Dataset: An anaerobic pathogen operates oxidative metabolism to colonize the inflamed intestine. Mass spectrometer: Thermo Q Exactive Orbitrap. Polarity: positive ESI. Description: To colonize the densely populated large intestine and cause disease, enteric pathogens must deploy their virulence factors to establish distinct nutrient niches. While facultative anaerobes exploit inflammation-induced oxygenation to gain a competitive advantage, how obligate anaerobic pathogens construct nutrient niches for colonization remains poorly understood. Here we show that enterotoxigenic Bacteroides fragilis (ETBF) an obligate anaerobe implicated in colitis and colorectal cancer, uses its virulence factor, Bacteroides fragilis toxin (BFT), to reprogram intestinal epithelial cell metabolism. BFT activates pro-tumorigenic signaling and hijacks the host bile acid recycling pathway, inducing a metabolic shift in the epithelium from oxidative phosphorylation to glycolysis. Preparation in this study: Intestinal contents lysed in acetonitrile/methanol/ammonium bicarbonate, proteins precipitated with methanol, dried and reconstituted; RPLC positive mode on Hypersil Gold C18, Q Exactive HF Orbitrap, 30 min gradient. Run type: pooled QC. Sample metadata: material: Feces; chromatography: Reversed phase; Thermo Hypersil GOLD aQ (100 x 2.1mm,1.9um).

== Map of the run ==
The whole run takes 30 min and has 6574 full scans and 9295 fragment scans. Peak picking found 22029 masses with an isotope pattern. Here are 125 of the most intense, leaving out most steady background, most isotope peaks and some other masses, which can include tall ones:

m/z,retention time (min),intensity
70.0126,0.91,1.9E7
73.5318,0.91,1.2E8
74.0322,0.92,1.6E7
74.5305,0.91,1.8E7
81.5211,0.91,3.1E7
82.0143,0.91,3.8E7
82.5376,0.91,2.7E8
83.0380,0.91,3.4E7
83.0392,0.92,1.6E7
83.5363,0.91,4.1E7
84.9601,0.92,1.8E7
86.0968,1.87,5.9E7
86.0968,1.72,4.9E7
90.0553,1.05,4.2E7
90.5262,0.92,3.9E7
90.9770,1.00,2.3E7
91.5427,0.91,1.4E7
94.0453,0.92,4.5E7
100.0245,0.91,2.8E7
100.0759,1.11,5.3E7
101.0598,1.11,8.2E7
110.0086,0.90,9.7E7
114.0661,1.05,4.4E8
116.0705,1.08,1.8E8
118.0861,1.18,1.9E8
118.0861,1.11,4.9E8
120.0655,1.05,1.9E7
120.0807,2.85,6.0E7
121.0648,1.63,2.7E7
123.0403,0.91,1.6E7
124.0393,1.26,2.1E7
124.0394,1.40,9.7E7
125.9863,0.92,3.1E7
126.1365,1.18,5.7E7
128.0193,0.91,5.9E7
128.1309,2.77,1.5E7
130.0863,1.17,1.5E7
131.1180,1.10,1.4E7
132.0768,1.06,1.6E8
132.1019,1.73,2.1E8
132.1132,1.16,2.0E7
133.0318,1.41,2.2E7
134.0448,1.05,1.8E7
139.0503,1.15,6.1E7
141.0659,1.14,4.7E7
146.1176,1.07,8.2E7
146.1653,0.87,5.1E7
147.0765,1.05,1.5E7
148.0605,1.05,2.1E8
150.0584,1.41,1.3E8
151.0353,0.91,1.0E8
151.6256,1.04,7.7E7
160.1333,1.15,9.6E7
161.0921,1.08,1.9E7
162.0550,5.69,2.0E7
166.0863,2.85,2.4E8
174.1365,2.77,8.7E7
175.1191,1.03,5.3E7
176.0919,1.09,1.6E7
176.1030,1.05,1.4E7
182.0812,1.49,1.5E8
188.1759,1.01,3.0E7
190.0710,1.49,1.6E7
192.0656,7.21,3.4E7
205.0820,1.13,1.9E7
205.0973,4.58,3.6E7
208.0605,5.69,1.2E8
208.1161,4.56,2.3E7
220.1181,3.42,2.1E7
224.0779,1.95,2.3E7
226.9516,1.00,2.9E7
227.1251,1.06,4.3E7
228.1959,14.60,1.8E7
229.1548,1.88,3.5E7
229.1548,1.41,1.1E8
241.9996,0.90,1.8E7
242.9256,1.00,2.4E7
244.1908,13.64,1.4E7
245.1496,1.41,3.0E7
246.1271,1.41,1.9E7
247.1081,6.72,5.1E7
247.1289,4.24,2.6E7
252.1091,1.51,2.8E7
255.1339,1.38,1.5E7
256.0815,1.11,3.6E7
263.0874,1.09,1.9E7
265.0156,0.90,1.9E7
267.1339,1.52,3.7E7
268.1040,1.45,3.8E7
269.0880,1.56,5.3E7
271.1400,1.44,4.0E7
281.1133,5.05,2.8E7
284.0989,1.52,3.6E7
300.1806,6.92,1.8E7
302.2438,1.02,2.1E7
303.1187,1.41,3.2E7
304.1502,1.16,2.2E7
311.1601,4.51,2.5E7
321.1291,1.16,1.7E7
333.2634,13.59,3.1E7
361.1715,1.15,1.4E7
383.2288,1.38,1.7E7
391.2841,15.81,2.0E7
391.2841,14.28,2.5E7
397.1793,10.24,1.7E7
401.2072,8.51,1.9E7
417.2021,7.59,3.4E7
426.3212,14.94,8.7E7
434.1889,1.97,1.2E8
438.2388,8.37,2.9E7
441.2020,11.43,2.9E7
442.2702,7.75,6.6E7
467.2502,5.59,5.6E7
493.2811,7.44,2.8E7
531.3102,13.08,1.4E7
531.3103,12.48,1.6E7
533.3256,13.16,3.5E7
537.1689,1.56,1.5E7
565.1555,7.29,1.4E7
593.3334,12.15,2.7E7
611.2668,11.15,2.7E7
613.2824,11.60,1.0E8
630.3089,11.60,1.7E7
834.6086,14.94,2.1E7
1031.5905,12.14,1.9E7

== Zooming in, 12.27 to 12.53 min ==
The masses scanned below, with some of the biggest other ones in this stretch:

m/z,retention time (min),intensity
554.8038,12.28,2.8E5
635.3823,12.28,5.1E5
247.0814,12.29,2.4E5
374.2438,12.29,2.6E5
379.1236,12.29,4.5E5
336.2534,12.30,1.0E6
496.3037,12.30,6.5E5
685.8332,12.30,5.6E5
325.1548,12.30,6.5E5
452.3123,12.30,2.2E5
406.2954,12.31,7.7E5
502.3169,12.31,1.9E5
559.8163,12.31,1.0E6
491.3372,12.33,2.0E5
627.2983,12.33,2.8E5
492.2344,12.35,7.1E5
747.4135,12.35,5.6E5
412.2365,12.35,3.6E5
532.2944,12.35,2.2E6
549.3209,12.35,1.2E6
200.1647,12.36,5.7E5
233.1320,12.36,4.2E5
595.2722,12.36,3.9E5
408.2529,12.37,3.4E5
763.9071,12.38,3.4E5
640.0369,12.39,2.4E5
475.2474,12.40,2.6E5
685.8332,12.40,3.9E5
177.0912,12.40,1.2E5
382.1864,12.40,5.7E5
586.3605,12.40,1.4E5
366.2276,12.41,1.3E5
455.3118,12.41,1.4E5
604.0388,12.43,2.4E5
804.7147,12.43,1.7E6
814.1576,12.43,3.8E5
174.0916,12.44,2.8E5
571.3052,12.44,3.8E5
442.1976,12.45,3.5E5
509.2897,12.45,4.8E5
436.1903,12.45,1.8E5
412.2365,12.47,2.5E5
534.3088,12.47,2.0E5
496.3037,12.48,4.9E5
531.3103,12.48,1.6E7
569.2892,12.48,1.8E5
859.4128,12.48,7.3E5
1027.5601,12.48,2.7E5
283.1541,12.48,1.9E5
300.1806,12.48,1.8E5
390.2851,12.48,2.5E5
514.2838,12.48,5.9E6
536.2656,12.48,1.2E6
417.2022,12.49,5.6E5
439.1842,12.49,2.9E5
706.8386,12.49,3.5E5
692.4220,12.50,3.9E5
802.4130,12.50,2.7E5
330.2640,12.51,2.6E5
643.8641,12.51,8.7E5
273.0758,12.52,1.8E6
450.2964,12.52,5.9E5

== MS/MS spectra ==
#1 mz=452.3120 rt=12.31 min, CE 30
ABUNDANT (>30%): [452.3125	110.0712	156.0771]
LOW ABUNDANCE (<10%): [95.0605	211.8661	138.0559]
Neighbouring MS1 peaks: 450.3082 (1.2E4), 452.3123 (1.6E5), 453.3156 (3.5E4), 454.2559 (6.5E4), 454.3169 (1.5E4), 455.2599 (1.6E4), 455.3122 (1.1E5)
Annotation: Ion formula probably C24H42N3O5+. The call may need more than this one scan. Estimated probability 0.65.
Ranked candidates for C24H41N3O5 [M+H]+: 0.06 O=C(O)CCCCCCCCCCCCCCCCC(=O)NC(Cc1cnc[nH]1)C(=O)O (in silico); 0.04 O=C(CCCCCCCC1OC1CCCCCCCCO)NC(Cc1cnc[nH]1)C(=O)O (in silico); 0.90 something else

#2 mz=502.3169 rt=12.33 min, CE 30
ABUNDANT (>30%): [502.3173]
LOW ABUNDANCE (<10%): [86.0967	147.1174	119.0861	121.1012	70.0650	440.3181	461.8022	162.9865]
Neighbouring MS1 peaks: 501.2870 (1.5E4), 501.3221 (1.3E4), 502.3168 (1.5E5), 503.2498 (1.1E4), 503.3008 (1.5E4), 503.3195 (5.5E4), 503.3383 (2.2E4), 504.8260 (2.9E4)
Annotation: Ion formula probably C29H44NO6+. This scan alone may not settle the call. Estimated probability 0.76.
Ranked candidates for C29H43NO6 [M+H]+: 0.10 Delaminomycin A, CCC(O)C(C)C=CC=CC(O)CC1C=CC2CC(C)CC(C)C2C1(C)C(O)=C1C(=O)NC(O)C1=O; 0.03 C=C1CCC2C(C)(COC(C)=O)C(OC(C)=O)CCC2(C)C1CC(NC1CCCC1)C1=CCOC1=O; 0.87 something else

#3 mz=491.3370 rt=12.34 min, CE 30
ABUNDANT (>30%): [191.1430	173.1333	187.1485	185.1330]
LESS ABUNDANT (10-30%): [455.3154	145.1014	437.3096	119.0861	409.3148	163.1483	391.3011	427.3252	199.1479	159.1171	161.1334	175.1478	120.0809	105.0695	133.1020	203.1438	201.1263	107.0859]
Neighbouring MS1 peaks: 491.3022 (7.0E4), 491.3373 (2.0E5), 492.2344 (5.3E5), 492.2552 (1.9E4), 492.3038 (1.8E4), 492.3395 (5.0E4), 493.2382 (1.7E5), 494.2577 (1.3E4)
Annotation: Precursor loses 2 H2O to 455.3154. By mass alone: 163.1483 C12H19+, 159.1171 C12H15+, 145.1014 C11H13+, 120.0809 C8H10N+, 119.0861 C9H11+.

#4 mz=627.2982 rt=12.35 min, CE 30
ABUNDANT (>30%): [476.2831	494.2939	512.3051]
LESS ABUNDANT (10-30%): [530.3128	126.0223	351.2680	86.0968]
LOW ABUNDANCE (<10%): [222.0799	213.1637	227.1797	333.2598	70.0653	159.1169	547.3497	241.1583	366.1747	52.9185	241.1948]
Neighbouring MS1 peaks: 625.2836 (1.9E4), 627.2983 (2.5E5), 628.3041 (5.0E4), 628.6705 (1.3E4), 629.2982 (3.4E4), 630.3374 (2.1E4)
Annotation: Likely formula C27H47NO10S2 ([M+NH4]+, ion C27H51N2O10S2+).

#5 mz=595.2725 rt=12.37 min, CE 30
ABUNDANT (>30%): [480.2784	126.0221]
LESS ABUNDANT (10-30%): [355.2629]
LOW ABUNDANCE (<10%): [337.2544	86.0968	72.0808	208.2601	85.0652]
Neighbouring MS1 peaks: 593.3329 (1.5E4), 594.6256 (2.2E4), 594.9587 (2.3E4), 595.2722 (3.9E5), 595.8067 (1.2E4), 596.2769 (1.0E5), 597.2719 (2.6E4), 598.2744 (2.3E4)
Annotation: Likely formula C26H43NO9S2 ([M+NH4]+, ion C26H47N2O9S2+).

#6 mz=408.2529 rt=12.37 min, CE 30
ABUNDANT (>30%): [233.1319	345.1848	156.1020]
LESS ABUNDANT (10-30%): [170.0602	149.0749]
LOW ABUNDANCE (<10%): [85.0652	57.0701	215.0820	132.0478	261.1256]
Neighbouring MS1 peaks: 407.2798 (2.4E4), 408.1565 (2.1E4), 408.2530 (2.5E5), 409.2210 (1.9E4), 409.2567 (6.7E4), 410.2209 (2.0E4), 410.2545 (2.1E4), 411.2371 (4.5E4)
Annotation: By mass alone: 156.1020 C8H14NO2+, 85.0652 C5H9O+, 57.0701 C4H9+.

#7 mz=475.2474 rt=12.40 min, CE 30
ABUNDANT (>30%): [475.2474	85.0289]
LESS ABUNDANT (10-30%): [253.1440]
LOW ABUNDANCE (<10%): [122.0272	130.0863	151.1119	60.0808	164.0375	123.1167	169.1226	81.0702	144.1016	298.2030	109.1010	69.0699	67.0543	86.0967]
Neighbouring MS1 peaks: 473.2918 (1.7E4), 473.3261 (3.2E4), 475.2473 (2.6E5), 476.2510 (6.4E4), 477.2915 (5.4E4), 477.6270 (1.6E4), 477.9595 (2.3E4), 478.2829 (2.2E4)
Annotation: Likely formula C22H38N2O7S ([M+H]+, ion C22H39N2O7S+). Estimated probability 0.78.
Ranked candidates for C22H38N2O7S [M+H]+: 0.15 CCCCCC=CC(CC(=O)OC(CC(=O)[O-])C[N+](C)(C)C)SCC(NC(C)=O)C(=O)O (in silico); 0.85 something else

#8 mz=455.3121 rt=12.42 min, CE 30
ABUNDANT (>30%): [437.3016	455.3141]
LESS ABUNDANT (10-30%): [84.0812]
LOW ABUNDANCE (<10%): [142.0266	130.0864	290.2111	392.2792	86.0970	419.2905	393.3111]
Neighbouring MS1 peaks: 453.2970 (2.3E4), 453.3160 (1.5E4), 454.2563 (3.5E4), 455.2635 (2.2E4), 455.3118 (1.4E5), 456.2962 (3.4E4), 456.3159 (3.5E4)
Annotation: Likely formula C24H42N2O6 ([M+H]+, ion C24H43N2O6+). Estimated probability 0.71.

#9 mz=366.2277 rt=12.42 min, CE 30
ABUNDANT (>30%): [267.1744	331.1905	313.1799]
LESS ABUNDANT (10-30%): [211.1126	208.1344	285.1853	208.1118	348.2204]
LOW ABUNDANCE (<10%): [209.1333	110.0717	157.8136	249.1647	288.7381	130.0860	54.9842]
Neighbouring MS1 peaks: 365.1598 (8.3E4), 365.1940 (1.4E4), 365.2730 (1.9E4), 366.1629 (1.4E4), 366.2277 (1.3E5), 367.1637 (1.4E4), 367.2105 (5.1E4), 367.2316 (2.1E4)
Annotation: Likely formula C20H28O5 ([M+NH4]+, ion C20H32NO5+). Estimated probability 0.95.

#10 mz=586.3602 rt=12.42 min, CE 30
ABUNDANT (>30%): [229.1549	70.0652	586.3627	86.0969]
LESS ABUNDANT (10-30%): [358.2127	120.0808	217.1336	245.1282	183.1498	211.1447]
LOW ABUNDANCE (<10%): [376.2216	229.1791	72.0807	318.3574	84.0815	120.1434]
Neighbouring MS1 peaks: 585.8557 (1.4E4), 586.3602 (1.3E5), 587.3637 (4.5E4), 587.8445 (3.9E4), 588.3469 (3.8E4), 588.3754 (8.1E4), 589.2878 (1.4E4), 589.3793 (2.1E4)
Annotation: Likely formula C31H47N5O6 ([M+H]+, ion C31H48N5O6+). Estimated probability 0.99.

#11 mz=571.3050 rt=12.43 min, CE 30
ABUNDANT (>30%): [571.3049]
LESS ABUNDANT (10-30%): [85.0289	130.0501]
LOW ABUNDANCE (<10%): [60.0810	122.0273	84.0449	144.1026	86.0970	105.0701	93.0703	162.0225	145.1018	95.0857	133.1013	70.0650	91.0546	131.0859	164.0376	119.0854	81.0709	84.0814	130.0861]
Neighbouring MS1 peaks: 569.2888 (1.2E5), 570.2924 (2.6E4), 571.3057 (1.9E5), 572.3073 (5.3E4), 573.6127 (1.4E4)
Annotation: Ion formula probably C28H47N2O8S+. Another ion of the same compound would help confirm this. Estimated probability 0.68.

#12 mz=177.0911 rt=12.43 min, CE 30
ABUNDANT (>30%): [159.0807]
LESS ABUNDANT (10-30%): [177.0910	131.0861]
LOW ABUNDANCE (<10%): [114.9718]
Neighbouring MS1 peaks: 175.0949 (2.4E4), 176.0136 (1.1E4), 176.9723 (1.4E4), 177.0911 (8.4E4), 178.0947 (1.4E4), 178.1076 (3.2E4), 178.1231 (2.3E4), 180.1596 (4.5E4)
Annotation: Precursor loses H2O to 159.0807, CH2O2 to 131.0861. Likely formula C11H12O2 ([M+H]+, ion C11H13O2+). Estimated probability 0.76.

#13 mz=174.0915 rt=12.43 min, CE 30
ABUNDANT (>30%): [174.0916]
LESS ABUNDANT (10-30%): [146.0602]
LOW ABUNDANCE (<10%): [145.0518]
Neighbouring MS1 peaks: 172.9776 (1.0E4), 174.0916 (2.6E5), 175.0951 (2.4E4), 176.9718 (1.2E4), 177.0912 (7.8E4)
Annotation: Precursor loses C2H4 to 146.0602. Likely formula C11H11NO ([M+H]+, ion C11H12NO+). Estimated probability 0.87.

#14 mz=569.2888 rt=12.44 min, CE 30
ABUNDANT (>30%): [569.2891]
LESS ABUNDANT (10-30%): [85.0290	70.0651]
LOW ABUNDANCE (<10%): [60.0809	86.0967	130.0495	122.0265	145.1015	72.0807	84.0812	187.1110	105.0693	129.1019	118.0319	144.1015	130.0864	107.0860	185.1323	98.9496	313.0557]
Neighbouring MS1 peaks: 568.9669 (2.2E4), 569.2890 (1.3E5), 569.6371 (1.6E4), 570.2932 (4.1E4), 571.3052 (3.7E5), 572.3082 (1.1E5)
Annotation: By mass alone: 145.1015 C11H13+, 86.0967 C5H12N+, 85.0290 C4H5O2+, 70.0651 C4H8N+, 60.0809 C3H10N+. Ranked ion formulas (unconfirmed): C28H45N2O8S+, score 0.14.

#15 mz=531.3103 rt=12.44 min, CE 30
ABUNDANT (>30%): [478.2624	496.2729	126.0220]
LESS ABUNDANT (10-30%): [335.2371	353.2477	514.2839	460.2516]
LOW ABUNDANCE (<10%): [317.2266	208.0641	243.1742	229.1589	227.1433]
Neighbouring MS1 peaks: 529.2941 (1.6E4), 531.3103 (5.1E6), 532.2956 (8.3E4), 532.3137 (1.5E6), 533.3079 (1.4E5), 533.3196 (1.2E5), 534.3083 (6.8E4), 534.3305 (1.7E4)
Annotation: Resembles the [M+NH4]+ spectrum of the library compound (CC(CCC(=O)O)C1CCC2C3C(O)CC4CC(NCCS(=O)(=O)O)CCC4(C)C3CCC12C, m/z 517.3306); the precursor differs by +O -H2. (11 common, 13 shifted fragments) Ion C26H47N2O7S+, neutral C26H43NO7S. The scaffold is a hypothesis.

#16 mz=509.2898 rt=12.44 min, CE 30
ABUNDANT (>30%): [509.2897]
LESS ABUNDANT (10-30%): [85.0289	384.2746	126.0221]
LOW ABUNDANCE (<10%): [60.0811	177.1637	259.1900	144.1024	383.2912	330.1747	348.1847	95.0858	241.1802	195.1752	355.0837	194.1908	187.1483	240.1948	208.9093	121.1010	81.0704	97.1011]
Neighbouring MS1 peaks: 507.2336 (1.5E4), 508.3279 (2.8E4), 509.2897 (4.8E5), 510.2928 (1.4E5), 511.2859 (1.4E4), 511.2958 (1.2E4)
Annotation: Likely formula C23H44N2O8S ([M+H]+, ion C23H45N2O8S+). Estimated probability 0.96. Likely class: Fatty Acyls.
Ranked candidates for C23H44N2O8S [M+H]+: 0.22 C[N+](C)(C)CC(CC(=O)[O-])OC(=O)CCCCCCCCCCCCC(=O)NCCS(=O)(=O)O (in silico); 0.78 something else

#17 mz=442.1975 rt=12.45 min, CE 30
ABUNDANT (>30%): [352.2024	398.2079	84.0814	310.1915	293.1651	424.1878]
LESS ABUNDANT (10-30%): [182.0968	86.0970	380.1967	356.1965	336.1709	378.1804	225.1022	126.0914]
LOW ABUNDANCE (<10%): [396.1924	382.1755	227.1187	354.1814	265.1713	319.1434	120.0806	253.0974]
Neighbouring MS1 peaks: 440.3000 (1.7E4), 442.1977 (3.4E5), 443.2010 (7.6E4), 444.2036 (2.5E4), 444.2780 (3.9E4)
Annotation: Likely formula C23H27N3O6 ([M+H]+, ion C23H28N3O6+). Estimated probability 0.99.

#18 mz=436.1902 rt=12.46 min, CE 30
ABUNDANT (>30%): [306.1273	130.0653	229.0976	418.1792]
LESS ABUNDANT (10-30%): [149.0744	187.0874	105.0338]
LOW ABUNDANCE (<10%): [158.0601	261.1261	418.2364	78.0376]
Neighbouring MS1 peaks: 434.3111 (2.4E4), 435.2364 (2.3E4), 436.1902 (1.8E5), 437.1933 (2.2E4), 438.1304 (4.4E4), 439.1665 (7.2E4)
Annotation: Likely formula C21H29N3O5S ([M+H]+, ion C21H30N3O5S+). Estimated probability 0.99.
Ranked candidates for C21H29N3O5S [M+H]+: 0.11 CC(C)(CO)C(O)C(=O)NCCC(=O)NCCSC(=O)Cc1c[nH]c2ccccc12 (in silico); 0.89 something else

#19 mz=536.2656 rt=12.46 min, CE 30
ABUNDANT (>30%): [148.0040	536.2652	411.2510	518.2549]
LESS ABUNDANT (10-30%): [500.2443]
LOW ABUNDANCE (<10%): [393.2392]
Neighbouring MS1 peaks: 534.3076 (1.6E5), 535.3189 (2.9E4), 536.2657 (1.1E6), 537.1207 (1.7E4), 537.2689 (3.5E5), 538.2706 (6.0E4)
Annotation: Elutes with scan 15, and the two masses fit one molecule, C26H43NO7S, as [M+NH4]+ there and [M+Na]+ here. Level 2: C26H43NO7S | [M+Na]+ | CC(CCC(=O)NCCS(=O)(=O)O)C1CCC2C3C(O)CC4CC(=O)CCC4(C)C3CC(O)C12C

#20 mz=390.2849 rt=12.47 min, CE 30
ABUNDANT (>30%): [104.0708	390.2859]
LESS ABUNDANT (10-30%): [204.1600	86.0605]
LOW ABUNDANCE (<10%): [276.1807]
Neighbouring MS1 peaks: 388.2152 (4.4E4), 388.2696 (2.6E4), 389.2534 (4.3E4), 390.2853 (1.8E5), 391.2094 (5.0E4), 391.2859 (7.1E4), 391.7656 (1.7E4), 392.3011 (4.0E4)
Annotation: Precursor ion composition C20H40NO6+; no structure assigned.

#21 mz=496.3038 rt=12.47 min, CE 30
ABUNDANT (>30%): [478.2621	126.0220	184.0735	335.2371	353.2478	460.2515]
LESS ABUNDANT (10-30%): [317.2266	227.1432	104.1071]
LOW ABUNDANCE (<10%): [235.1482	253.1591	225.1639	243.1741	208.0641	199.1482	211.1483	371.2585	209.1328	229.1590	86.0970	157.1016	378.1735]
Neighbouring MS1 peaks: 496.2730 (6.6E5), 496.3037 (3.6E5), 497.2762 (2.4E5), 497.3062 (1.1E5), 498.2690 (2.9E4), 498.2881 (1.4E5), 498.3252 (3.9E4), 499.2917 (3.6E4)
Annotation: Likely formula C23H46NO8P ([M+H]+, ion C23H47NO8P+). The spectrum may be mixed.

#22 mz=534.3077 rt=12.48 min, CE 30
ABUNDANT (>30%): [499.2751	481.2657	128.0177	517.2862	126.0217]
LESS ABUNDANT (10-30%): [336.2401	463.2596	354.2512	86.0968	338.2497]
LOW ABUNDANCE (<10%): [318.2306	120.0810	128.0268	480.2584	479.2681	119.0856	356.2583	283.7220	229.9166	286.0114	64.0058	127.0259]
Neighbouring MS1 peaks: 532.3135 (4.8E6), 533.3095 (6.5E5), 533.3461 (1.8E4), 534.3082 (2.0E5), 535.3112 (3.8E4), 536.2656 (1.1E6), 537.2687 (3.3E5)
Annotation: By mass alone: 120.0810 C8H10N+, 119.0856 C9H11+, 86.0968 C5H12N+.

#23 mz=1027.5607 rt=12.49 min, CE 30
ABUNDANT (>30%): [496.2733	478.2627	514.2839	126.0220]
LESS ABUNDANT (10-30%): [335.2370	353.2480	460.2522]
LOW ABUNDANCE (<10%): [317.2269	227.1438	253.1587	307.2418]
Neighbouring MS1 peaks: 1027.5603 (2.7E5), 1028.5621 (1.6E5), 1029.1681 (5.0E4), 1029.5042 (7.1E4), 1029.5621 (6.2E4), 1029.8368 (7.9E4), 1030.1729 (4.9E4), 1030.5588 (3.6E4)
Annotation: Comes out with scan 19, and the two masses fit one molecule, C26H43NO7S, as [M+Na]+ there and [2M+H]+ here. That would make the ion C52H87N2O14S2+.

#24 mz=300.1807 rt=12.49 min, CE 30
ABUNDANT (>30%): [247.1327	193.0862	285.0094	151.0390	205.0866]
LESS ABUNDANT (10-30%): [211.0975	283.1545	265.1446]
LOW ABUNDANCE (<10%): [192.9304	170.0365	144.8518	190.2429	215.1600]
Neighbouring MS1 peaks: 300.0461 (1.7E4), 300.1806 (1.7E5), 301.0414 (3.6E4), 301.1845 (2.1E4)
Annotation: Precursor loses NH3 to 283.1545, H2O + NH3 to 265.1446. Ion formula probably C15H26NO5+. Estimated probability 0.72.

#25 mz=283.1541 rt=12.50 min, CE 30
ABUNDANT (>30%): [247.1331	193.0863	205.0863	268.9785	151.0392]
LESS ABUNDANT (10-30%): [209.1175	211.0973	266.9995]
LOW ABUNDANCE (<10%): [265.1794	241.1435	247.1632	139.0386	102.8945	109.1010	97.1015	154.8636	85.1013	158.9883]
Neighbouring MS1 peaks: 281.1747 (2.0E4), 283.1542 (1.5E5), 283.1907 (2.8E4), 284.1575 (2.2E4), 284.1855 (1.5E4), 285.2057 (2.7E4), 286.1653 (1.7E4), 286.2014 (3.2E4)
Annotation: Elutes with scan 24, which has this ion among its fragments, so it may be a piece formed before the scan. From this scan alone: Ion formula probably C15H23O5+. Estimated probability 0.54.

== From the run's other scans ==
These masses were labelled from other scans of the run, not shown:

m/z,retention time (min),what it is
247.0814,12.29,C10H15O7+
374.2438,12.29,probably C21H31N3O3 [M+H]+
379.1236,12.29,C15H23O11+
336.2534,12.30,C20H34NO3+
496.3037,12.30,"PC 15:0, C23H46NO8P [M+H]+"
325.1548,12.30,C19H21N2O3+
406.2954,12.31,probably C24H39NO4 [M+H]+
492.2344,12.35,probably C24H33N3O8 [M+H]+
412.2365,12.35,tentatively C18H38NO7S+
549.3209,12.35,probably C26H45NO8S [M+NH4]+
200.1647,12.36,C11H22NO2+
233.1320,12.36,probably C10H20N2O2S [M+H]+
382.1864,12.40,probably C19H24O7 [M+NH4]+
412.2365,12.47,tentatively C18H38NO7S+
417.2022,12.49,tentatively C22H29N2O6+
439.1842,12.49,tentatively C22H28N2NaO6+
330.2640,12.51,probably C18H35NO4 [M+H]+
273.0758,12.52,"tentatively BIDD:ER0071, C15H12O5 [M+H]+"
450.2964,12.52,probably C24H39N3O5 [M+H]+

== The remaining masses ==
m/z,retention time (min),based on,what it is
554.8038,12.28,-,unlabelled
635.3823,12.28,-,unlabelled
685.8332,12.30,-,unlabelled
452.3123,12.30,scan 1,tentatively C24H42N3O5+
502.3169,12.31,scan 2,tentatively C29H44NO6+
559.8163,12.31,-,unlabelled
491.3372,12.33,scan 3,unlabelled
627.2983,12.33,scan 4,probably C27H47NO10S2 [M+NH4]+
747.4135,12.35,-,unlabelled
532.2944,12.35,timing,probably [M+H]+ of the molecule that gives 549.3209 (C26H45NO8S)
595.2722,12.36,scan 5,probably C26H43NO9S2 [M+NH4]+
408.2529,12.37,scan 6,unlabelled
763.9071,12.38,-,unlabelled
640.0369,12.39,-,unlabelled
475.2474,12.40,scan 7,probably C22H38N2O7S [M+H]+
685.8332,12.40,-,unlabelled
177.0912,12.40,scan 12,probably C11H12O2 [M+H]+
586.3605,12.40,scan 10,probably C31H47N5O6 [M+H]+
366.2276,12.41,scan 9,probably C20H28O5 [M+NH4]+
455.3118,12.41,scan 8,probably C24H42N2O6 [M+H]+
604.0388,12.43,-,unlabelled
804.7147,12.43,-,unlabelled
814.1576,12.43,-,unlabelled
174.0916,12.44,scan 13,probably C11H11NO [M+H]+
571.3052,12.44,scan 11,tentatively C28H47N2O8S+
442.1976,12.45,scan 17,probably C23H27N3O6 [M+H]+
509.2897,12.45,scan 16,probably C23H44N2O8S [M+H]+
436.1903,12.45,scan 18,probably C21H29N3O5S [M+H]+
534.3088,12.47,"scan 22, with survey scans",probably an isotope peak of 531.3103
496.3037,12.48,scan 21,probably C23H46NO8P [M+H]+ (the spectrum may be mixed)
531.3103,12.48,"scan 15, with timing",probably [M+NH4]+ of the molecule that gives 536.2656 (C26H43NO7S)
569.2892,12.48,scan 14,unlabelled
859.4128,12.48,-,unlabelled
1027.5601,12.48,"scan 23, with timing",probably [2M+H]+ of the molecule that gives 536.2656 (C26H43NO7S)
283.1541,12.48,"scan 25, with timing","C15H23O5+, probably an in-source fragment of the molecule that gives 300.1806 (tentatively C15H26NO5+)"
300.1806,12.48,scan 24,tentatively C15H26NO5+
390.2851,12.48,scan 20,C20H40NO6+
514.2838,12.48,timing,probably [M+H]+ of the molecule that gives 536.2656 (C26H43NO7S)
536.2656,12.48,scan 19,"putatively CC(CCC(=O)NCCS(=O)(=O)O)C1CCC2C3C(O)CC4CC(=O)CCC4(C)C3CC(O)C12C, C26H43NO7S [M+Na]+"
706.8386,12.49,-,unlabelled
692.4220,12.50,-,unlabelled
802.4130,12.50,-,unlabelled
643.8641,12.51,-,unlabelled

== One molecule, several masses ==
- At 12.35 min, 2 masses probably come from one molecule, C26H45NO8S: 549.3209 [M+NH4]+ and 532.2944 [M+H]+.
- At 12.48 min, 4 masses probably come from one molecule, putatively CC(CCC(=O)NCCS(=O)(=O)O)C1CCC2C3C(O)CC4CC(=O)CCC4(C)C3CC(O)C12C (C26H43NO7S): 536.2656 [M+Na]+, 514.2838 [M+H]+, 531.3103 [M+NH4]+ and 1027.5601 [2M+H]+.